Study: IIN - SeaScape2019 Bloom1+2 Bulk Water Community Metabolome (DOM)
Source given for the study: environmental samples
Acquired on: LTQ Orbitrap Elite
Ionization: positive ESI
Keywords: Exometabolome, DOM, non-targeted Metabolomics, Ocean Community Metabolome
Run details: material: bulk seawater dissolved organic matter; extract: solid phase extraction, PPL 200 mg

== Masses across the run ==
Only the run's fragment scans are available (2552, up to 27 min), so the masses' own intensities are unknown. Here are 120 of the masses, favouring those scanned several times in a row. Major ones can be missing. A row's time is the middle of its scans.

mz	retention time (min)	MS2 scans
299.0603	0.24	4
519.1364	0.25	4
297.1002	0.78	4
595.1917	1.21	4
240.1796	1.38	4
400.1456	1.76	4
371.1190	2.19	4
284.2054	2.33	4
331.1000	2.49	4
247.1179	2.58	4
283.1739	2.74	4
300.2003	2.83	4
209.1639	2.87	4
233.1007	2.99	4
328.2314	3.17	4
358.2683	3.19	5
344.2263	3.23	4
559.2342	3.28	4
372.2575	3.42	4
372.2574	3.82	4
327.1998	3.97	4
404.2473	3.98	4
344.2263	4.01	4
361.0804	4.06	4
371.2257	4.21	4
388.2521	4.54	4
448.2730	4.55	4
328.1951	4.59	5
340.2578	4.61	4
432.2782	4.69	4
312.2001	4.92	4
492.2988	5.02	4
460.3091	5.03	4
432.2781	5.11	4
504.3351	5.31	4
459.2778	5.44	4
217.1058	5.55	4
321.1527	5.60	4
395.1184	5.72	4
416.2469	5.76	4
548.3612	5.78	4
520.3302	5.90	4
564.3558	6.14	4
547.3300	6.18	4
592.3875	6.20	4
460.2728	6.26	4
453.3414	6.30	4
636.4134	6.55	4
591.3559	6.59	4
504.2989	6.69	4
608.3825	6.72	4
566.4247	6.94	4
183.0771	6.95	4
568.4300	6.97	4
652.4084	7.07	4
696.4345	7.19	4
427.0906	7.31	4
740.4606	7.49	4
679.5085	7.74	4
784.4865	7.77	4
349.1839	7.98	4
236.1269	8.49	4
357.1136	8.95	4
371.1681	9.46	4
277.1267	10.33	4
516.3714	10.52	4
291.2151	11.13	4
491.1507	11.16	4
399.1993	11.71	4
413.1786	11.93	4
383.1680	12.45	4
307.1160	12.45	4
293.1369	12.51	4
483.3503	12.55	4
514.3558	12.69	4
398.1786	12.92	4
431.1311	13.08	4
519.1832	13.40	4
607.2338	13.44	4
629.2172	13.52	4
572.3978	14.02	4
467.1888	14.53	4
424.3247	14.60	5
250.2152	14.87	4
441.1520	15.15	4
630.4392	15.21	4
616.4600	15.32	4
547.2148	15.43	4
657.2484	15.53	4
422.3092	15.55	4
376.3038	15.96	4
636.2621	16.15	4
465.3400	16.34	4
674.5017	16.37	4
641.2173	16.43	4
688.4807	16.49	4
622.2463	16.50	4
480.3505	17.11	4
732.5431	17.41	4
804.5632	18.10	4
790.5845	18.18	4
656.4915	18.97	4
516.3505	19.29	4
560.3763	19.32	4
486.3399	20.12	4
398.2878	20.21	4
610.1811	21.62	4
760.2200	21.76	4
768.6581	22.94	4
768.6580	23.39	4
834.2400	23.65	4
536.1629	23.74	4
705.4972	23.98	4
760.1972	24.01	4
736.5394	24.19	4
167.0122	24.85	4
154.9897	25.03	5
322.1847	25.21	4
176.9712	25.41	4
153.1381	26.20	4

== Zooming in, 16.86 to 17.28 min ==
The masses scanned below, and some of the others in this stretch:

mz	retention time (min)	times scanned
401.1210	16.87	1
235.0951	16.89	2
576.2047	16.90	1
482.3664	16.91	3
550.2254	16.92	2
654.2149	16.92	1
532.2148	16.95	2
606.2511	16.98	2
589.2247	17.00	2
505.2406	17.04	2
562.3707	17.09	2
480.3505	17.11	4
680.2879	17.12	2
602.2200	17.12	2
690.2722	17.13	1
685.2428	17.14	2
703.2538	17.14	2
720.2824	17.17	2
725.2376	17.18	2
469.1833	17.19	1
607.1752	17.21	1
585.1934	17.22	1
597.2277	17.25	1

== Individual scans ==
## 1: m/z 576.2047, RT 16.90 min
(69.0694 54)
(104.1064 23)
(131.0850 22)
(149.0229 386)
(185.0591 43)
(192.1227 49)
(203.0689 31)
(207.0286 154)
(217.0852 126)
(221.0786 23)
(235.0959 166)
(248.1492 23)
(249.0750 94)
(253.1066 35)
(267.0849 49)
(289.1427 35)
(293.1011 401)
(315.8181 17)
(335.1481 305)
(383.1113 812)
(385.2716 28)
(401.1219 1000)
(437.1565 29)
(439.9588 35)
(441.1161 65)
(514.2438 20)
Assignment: Ion C28H34NO12+, likely [M+NH4]+ of C28H30O12; structure open. (p = 0.87).
Assigned peaks: 69.0694 = C5H9+; 149.0229 = C8H5O3+; 185.0591 = C12H9O2+; 192.1227 = C8H18NO4+; 207.0286 = C10H7O5+; 217.0852 = C13H13O3+; 235.0959 = C13H15O4+; 249.0750 = C13H13O5+; 267.0849 = C13H15O6+; 293.1011 = C15H17O6+; 335.1481 = C18H23O6+; 383.1113 = C21H19O7+ (C7H15NO5 lost); 401.1219 = C21H21O8+ (C7H13NO4 lost); 441.1161 = C23H21O9+ (C5H13NO3 lost)

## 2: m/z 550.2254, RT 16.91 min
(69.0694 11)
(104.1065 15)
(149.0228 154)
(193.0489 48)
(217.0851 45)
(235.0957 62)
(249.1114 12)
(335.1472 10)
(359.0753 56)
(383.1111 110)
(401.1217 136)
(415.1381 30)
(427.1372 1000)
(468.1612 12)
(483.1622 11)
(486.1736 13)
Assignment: Ion C27H36NO11+, likely [M+NH4]+ of C27H32O11; structure open. Some main peaks are unassigned, so the spectrum may be mixed.

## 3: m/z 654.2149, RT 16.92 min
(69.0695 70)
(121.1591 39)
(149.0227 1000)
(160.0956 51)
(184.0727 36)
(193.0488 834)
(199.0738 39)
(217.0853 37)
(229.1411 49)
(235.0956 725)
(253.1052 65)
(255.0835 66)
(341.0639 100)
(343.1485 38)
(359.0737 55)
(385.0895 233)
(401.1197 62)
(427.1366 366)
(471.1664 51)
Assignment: Ion C33H36NO13+, likely [M+NH4]+ of C33H32O13; structure open. (p = 0.99).
Assigned peaks: 69.0695 = C5H9+; 149.0227 = C8H5O3+; 160.0956 = C7H14NO3+; 193.0488 = C10H9O4+; 235.0956 = C13H15O4+; 341.0639 = C18H13O7+; 359.0737 = C18H15O8+; 385.0895 = C20H17O8+; 427.1366 = C23H23O8+

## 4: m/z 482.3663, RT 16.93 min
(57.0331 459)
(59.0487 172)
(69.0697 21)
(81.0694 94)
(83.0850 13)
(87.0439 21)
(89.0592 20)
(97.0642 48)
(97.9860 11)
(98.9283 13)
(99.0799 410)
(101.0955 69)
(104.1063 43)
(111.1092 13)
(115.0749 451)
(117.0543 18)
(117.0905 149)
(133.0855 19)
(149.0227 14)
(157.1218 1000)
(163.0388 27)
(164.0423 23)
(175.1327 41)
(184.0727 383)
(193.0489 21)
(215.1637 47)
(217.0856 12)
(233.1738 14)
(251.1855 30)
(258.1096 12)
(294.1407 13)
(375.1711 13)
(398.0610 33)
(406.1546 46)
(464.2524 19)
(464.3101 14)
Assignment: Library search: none. Formula candidates: C24H52NO8+ 0.78. The first would be C24H48O8 as [M+NH4]+. Under C24H52NO8+: assigned ions: 215.1637 C12H23O3+, 175.1327 C9H19O3+, 157.1218 C9H17O2+, 117.0905 C6H13O2+, 115.0749 C6H11O2+, 101.0955 C6H13O+, 99.0799 C6H11O+, 97.0642 C6H9O+, 81.0694 C6H9+, 59.0487 C3H7O+, 57.0331 C3H5O+.

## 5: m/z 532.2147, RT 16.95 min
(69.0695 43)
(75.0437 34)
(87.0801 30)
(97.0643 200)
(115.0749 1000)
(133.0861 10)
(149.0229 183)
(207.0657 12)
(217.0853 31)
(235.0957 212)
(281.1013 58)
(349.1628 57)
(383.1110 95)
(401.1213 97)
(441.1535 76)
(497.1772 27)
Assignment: Best ion formula, uncertain: C27H34NO10+. Another ion of the same compound would help confirm this. (p = 0.74).
Assigned peaks: 69.0695 = C5H9+; 97.0643 = C6H9O+; 115.0749 = C6H11O2+; 149.0229 = C8H5O3+; 235.0957 = C13H15O4+; 281.1013 = C14H17O6+; 349.1628 = C19H25O6+ (C8H9NO4 lost); 383.1110 = C21H19O7+ (C6H15NO3 lost); 401.1213 = C21H21O8+ (C6H13NO2 lost); 441.1535 = C24H25O8+ (C3H9NO2 lost)

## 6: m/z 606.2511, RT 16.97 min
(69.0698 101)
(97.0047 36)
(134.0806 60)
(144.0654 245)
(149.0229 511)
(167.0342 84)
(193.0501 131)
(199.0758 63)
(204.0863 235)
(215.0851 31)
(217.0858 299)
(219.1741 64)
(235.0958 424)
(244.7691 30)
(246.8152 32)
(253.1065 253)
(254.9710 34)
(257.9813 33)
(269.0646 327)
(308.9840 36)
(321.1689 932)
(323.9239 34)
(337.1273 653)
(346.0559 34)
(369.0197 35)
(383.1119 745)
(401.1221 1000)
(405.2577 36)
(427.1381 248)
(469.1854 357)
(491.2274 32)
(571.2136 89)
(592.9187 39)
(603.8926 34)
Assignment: Composition C30H40NO12+; not identified further. (p = 0.95).
Assigned peaks: 69.0698 = C5H9+; 149.0229 = C8H5O3+; 167.0342 = C8H7O4+; 204.0863 = C8H14NO5+; 217.0858 = C13H13O3+; 219.1741 = C15H23O+; 235.0958 = C13H15O4+; 253.1065 = C13H17O5+; 269.0646 = C12H13O7+; 321.1689 = C18H25O5+; 337.1273 = C17H21O7+; 383.1119 = C21H19O7+; 401.1221 = C21H21O8+; 427.1381 = C23H23O8+ (C7H17NO4 lost); 469.1854 = C26H29O8+ (C4H11NO4 lost); 571.2136 = C30H35O11+ (H2O + NH3 lost)

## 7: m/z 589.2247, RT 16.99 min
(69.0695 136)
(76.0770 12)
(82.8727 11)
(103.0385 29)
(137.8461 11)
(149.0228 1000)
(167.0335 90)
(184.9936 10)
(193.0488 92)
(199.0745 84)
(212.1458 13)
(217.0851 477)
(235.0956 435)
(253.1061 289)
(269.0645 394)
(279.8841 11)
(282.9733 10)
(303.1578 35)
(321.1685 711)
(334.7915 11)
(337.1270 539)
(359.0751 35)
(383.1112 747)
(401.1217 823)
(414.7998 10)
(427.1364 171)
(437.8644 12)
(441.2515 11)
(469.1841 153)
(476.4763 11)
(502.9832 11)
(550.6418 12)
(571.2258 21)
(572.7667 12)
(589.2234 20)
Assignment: Ion C30H37O12+, likely [M+H]+ of C30H36O12; structure open. (p = 0.80).
Assigned peaks: 69.0695 = C5H9+; 149.0228 = C8H5O3+; 167.0335 = C8H7O4+; 193.0488 = C10H9O4+; 199.0745 = C13H11O2+; 217.0851 = C13H13O3+; 235.0956 = C13H15O4+; 253.1061 = C13H17O5+; 269.0645 = C12H13O7+; 321.1685 = C18H25O5+; 337.1270 = C17H21O7+; 383.1112 = C21H19O7+; 401.1217 = C21H21O8+ (C9H16O4 lost); 427.1364 = C23H23O8+ (C7H14O4 lost); 469.1841 = C26H29O8+ (C4H8O4 lost); 589.2234 = precursor

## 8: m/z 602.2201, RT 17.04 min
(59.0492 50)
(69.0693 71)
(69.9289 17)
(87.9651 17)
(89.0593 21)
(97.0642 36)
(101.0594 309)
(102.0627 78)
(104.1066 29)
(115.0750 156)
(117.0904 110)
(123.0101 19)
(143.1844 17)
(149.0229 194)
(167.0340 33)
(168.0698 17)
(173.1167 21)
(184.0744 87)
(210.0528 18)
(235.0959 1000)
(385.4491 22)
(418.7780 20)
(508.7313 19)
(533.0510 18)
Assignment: Ion C30H36NO12+, likely [M+NH4]+ of C30H32O12; structure open. (p = 0.88). Likely class: Carboxylic acids and derivatives. A better scan would help confirm this.
Assigned peaks: 59.0492 = C3H7O+; 69.0693 = C5H9+; 101.0594 = C5H9O2+; 115.0750 = C6H11O2+; 117.0904 = C6H13O2+; 149.0229 = C8H5O3+; 235.0959 = C13H15O4+
Possible structures for C30H32O12 [M+NH4]+ (probability): CC(C)(COC(=O)C=CC(=O)O)COC(=O)c1ccc(C(=O)OCC(C)(C)COC(=O)c2ccc(C(=O)O)cc2)cc1 (in silico), p=0.10; something else, p=0.90

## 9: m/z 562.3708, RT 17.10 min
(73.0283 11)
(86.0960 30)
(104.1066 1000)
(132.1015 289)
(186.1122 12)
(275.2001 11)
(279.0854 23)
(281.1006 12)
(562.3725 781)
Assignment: Best ion formula, uncertain: C32H52NO7+. (p = 0.85). Likely class: Glycerolipids.
Assigned peaks: 104.1066 = C5H14NO+; 132.1015 = C6H14NO2+; 562.3725 = precursor

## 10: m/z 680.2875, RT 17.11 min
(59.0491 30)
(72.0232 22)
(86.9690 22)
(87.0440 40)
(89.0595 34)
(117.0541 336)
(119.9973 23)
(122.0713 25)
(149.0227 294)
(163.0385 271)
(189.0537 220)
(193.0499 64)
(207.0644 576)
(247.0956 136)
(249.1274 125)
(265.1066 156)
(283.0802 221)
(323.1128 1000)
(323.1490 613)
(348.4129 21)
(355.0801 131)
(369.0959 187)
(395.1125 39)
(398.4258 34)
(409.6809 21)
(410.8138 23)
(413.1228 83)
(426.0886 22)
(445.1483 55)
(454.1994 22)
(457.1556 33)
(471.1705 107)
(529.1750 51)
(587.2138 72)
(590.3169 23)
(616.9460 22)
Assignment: Ion C33H46NO14+, likely [M+NH4]+ of C33H42O14; structure open. (p = 0.95).
Assigned peaks: 87.0440 = C4H7O2+; 117.0541 = C5H9O3+; 149.0227 = C8H5O3+; 163.0385 = C9H7O3+; 189.0537 = C11H9O3+; 207.0644 = C11H11O4+; 247.0956 = C14H15O4+; 249.1274 = C18H17O+; 265.1066 = C14H17O5+; 283.0802 = C13H15O7+; 323.1128 = C16H19O7+; 323.1490 = C17H23O6+; 355.0801 = C19H15O7+; 369.0959 = C20H17O7+; 413.1228 = C22H21O8+; 445.1483 = C23H25O9+; 471.1705 = C18H31O14+

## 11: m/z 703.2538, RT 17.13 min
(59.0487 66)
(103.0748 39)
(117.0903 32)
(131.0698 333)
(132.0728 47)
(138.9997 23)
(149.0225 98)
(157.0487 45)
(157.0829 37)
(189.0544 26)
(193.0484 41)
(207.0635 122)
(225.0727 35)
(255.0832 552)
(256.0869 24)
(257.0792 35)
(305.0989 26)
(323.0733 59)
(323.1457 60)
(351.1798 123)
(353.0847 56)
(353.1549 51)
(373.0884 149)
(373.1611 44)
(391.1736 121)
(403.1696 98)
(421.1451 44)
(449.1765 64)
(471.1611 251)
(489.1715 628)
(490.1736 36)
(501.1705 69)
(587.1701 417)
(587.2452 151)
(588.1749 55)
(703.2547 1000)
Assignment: Ion C33H44NaO15+, likely [M+Na]+ of C33H44O15; structure open. (p = 0.82).
Assigned peaks: 59.0487 = C3H7O+; 103.0748 = C5H11O2+; 117.0903 = C6H13O2+; 131.0698 = C6H11O3+; 149.0225 = C8H5O3+; 157.0487 = C7H9O4+; 157.0829 = C6H14NaO3+; 189.0544 = C11H9O3+; 193.0484 = C10H9O4+; 225.0727 = C9H14NaO5+; 255.0832 = C10H16NaO6+; 257.0792 = C15H13O4+; 305.0989 = C14H18NaO6+; 323.0733 = C13H16NaO8+; 323.1457 = C15H24NaO6+; 351.1798 = C19H27O6+; 353.0847 = C16H17O9+; 353.1549 = C16H26NaO7+; 373.0884 = C17H18NaO8+; 373.1611 = C19H26NaO6+; 391.1736 = C21H27O7+; 421.1451 = C19H26NaO9+; 449.1765 = C21H30NaO9+; 471.1611 = C23H28NaO9+; 489.1715 = C23H30NaO10+; 501.1705 = C24H30NaO10+; 587.1701 = C27H32NaO13+ (C6H12O2 lost); 703.2547 = precursor

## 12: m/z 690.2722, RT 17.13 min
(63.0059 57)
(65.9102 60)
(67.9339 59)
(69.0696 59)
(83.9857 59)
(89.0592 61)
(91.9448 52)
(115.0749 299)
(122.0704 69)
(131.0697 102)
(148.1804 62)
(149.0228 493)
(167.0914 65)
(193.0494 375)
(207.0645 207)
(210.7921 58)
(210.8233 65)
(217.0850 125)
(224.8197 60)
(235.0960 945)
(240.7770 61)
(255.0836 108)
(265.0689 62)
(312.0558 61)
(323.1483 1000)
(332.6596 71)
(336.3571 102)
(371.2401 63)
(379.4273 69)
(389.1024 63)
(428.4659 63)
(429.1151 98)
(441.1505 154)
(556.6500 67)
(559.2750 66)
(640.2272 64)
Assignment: Ion C34H44NO14+, likely [M+NH4]+ of C34H40O14; structure open. Another ion of the same compound would help confirm this. (p = 0.77).
Assigned peaks: 69.0696 = C5H9+; 89.0592 = C4H9O2+; 115.0749 = C6H11O2+; 131.0697 = C6H11O3+; 149.0228 = C8H5O3+; 167.0914 = C6H15O5+; 193.0494 = C10H9O4+; 207.0645 = C11H11O4+; 217.0850 = C13H13O3+; 235.0960 = C13H15O4+; 265.0689 = C13H13O6+; 312.0558 = C9H14NO11+; 323.1483 = C17H23O6+; 429.1151 = C22H21O9+

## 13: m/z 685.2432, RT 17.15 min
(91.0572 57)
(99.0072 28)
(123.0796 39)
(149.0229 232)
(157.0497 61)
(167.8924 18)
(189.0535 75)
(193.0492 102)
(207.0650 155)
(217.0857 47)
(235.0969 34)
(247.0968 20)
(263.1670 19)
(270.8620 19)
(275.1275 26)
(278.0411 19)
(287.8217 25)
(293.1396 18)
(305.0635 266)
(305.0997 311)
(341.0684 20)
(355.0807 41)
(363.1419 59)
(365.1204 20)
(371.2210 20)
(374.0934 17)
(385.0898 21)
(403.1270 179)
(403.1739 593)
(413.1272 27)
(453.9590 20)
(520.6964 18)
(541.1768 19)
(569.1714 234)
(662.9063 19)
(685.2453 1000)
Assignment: Comes out with scan 10, and together they fit one molecule, C33H42O14, as [M+NH4]+ there and [M+Na]+ here. So this ion is probably C33H42NaO14+.
Assigned peaks: 99.0072 = C4H3O3+; 123.0796 = C8H11O+; 149.0229 = C8H5O3+; 157.0497 = C7H9O4+; 189.0535 = C11H9O3+; 193.0492 = C10H9O4+; 207.0650 = C11H11O4+; 217.0857 = C13H13O3+; 275.1275 = C16H19O4+; 305.0635 = C15H13O7+; 305.0997 = C14H18NaO6+; 355.0807 = C19H15O7+; 363.1419 = C19H23O7+; 403.1739 = C22H27O7+; 413.1272 = C15H25O13+; 685.2453 = precursor

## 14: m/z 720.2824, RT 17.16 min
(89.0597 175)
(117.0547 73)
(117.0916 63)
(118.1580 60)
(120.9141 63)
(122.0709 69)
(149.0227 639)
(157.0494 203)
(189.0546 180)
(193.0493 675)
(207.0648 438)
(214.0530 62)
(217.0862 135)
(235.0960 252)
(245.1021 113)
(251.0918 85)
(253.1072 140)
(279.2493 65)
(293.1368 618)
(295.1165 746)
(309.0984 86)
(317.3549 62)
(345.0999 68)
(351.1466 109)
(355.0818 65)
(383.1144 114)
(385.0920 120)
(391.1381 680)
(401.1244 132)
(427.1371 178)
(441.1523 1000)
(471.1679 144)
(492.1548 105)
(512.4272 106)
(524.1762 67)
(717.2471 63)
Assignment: Ion C35H46NO15+, likely [M+NH4]+ of C35H42O15; structure open. (p = 0.80).
Assigned peaks: 89.0597 = C4H9O2+; 117.0547 = C5H9O3+; 117.0916 = C6H13O2+; 149.0227 = C8H5O3+; 157.0494 = C7H9O4+; 189.0546 = C11H9O3+; 193.0493 = C10H9O4+; 207.0648 = C11H11O4+; 217.0862 = C13H13O3+; 235.0960 = C13H15O4+; 245.1021 = C11H17O6+; 253.1072 = C13H17O5+; 293.1368 = C16H21O5+; 295.1165 = C15H19O6+; 351.1466 = C21H21NO4+•; 383.1144 = C24H17NO4+•; 385.0920 = C20H17O8+; 391.1381 = C20H23O8+; 427.1371 = C23H23O8+; 441.1523 = C24H25O8+; 471.1679 = C18H31O14+; 524.1762 = C24H30NO12+ (C11H16O3 lost)

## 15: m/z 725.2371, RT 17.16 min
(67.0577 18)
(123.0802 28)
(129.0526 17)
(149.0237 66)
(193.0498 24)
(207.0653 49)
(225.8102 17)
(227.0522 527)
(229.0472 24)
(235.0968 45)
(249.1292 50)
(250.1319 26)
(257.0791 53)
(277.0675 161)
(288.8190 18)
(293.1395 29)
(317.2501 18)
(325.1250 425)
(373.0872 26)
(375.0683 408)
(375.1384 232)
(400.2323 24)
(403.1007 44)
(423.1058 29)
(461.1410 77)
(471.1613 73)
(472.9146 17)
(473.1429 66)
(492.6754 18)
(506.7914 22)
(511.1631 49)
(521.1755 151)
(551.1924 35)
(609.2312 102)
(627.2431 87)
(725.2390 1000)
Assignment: Elutes with scan 11, and together they fit one molecule, C33H44O15, as [M+Na]+ there and [M+2Na-H]+ here. Without that clue: Ion C35H42NaO15+, likely [M+Na]+ of C35H42O15; structure open. (p = 0.83).
Assigned peaks: 123.0802 = C8H11O+; 149.0237 = C8H5O3+; 193.0498 = C10H9O4+; 207.0653 = C11H11O4+; 227.0522 = C8H12NaO6+; 229.0472 = C11H10NaO4+; 257.0791 = C15H13O4+; 277.0675 = C12H14NaO6+; 325.1250 = C14H22NaO7+; 373.0872 = C17H18NaO8+; 375.0683 = C16H16NaO9+; 403.1007 = C20H19O9+; 423.1058 = C23H19O8+; 471.1613 = C23H28NaO9+; 473.1429 = C24H25O10+; 521.1755 = C27H30NaO9+; 609.2312 = C33H37O11+ (C2H5NaO4 lost); 627.2431 = C33H39O12+ (C2H3NaO3 lost); 725.2390 = precursor

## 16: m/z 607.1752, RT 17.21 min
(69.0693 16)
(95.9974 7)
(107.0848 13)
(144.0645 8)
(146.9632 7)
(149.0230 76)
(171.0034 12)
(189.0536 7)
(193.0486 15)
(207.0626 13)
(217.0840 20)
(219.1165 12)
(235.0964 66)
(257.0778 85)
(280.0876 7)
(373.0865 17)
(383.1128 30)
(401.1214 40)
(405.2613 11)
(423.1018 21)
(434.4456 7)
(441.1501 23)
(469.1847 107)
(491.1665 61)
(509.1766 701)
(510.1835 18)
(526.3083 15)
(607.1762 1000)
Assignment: Ion C30H32NaO12+, likely [M+Na]+ of C30H32O12; structure open. (p = 0.95).
Assigned peaks: 149.0230 = C8H5O3+; 235.0964 = C13H15O4+; 257.0778 = C13H14NaO4+; 383.1128 = C21H19O7+; 401.1214 = C21H21O8+; 469.1847 = C26H29O8+ (C4H3NaO4 lost); 491.1665 = C26H28NaO8+ (C4H4O4 lost); 509.1766 = C26H30NaO9+ (C4H2O3 lost); 607.1762 = precursor

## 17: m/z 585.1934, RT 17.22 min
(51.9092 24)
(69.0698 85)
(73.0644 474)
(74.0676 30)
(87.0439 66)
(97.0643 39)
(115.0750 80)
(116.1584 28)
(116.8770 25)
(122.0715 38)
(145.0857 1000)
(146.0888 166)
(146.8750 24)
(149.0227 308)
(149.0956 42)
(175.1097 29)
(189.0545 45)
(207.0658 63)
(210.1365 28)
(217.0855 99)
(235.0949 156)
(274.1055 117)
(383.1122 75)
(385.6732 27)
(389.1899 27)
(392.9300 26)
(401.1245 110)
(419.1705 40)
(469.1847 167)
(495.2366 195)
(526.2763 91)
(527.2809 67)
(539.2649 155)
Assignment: Elutes with scan 16, and the two masses fit one molecule, C30H32O12, as [M+Na]+ there and [M+H]+ here. So this ion is probably C30H33O12+.
Assigned peaks: 69.0698 = C5H9+; 73.0644 = C4H9O+; 87.0439 = C4H7O2+; 115.0750 = C6H11O2+; 145.0857 = C7H13O3+; 149.0227 = C8H5O3+; 149.0956 = C10H13O+; 189.0545 = C11H9O3+; 217.0855 = C13H13O3+; 235.0949 = C13H15O4+; 383.1122 = C21H19O7+; 469.1847 = C26H29O8+ (C4H4O4 lost)

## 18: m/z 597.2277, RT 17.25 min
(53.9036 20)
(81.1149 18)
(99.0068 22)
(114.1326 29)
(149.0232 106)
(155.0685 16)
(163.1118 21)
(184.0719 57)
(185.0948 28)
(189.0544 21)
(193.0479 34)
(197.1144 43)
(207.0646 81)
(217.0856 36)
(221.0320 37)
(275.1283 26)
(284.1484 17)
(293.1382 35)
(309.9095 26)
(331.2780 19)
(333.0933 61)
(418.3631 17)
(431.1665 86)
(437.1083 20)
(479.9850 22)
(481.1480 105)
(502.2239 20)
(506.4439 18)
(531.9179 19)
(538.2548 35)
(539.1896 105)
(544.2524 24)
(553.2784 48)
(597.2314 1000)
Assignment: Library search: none. No formula scored well. Fragments with one fitting formula: 163.1118 C11H15O+, 99.0068 C4H3O3+.

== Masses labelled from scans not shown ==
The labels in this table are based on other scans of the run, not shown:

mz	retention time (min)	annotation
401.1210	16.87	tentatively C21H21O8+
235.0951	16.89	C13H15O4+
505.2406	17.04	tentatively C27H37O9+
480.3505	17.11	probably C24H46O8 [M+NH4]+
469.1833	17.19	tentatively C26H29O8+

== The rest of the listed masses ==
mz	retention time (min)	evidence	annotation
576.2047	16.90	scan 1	probably C28H30O12 [M+NH4]+
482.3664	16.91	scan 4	not assigned
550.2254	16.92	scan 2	probably C27H32O11 [M+NH4]+ (the spectrum may be mixed)
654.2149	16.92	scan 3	probably C33H32O13 [M+NH4]+
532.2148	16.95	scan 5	tentatively C27H34NO10+
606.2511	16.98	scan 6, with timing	probably [M+NH4]+ of the molecule that gives 589.2247 (C30H36O12)
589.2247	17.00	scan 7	probably C30H36O12 [M+H]+
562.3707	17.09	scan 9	tentatively C32H52NO7+
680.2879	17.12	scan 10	probably C33H42O14 [M+NH4]+
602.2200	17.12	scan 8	probably C30H32O12 [M+NH4]+
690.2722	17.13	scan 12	probably C34H40O14 [M+NH4]+
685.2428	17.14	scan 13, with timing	probably [M+Na]+ of the molecule that gives 680.2879 (C33H42O14)
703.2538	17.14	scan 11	probably C33H44O15 [M+Na]+
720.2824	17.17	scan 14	probably C35H42O15 [M+NH4]+
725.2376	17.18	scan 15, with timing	probably C35H42O15 [M+Na]+, though it may just be [M+2Na-H]+ of the molecule that gives 703.2538 (C33H44O15)
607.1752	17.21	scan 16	probably C30H32O12 [M+Na]+
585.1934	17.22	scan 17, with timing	probably [M+H]+ of the molecule that gives 607.1752 (C30H32O12)
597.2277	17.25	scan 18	not assigned

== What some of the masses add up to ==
- At 17.00 min, 2 masses probably come from one molecule, C30H36O12: 589.2247 [M+H]+ and 606.2511 [M+NH4]+.
- At 17.12 min, 2 masses probably come from one molecule, C33H42O14: 680.2879 [M+NH4]+ and 685.2428 [M+Na]+.
- At 17.21 min, 2 masses probably come from one molecule, C30H32O12: 607.1752 [M+Na]+ and 585.1934 [M+H]+.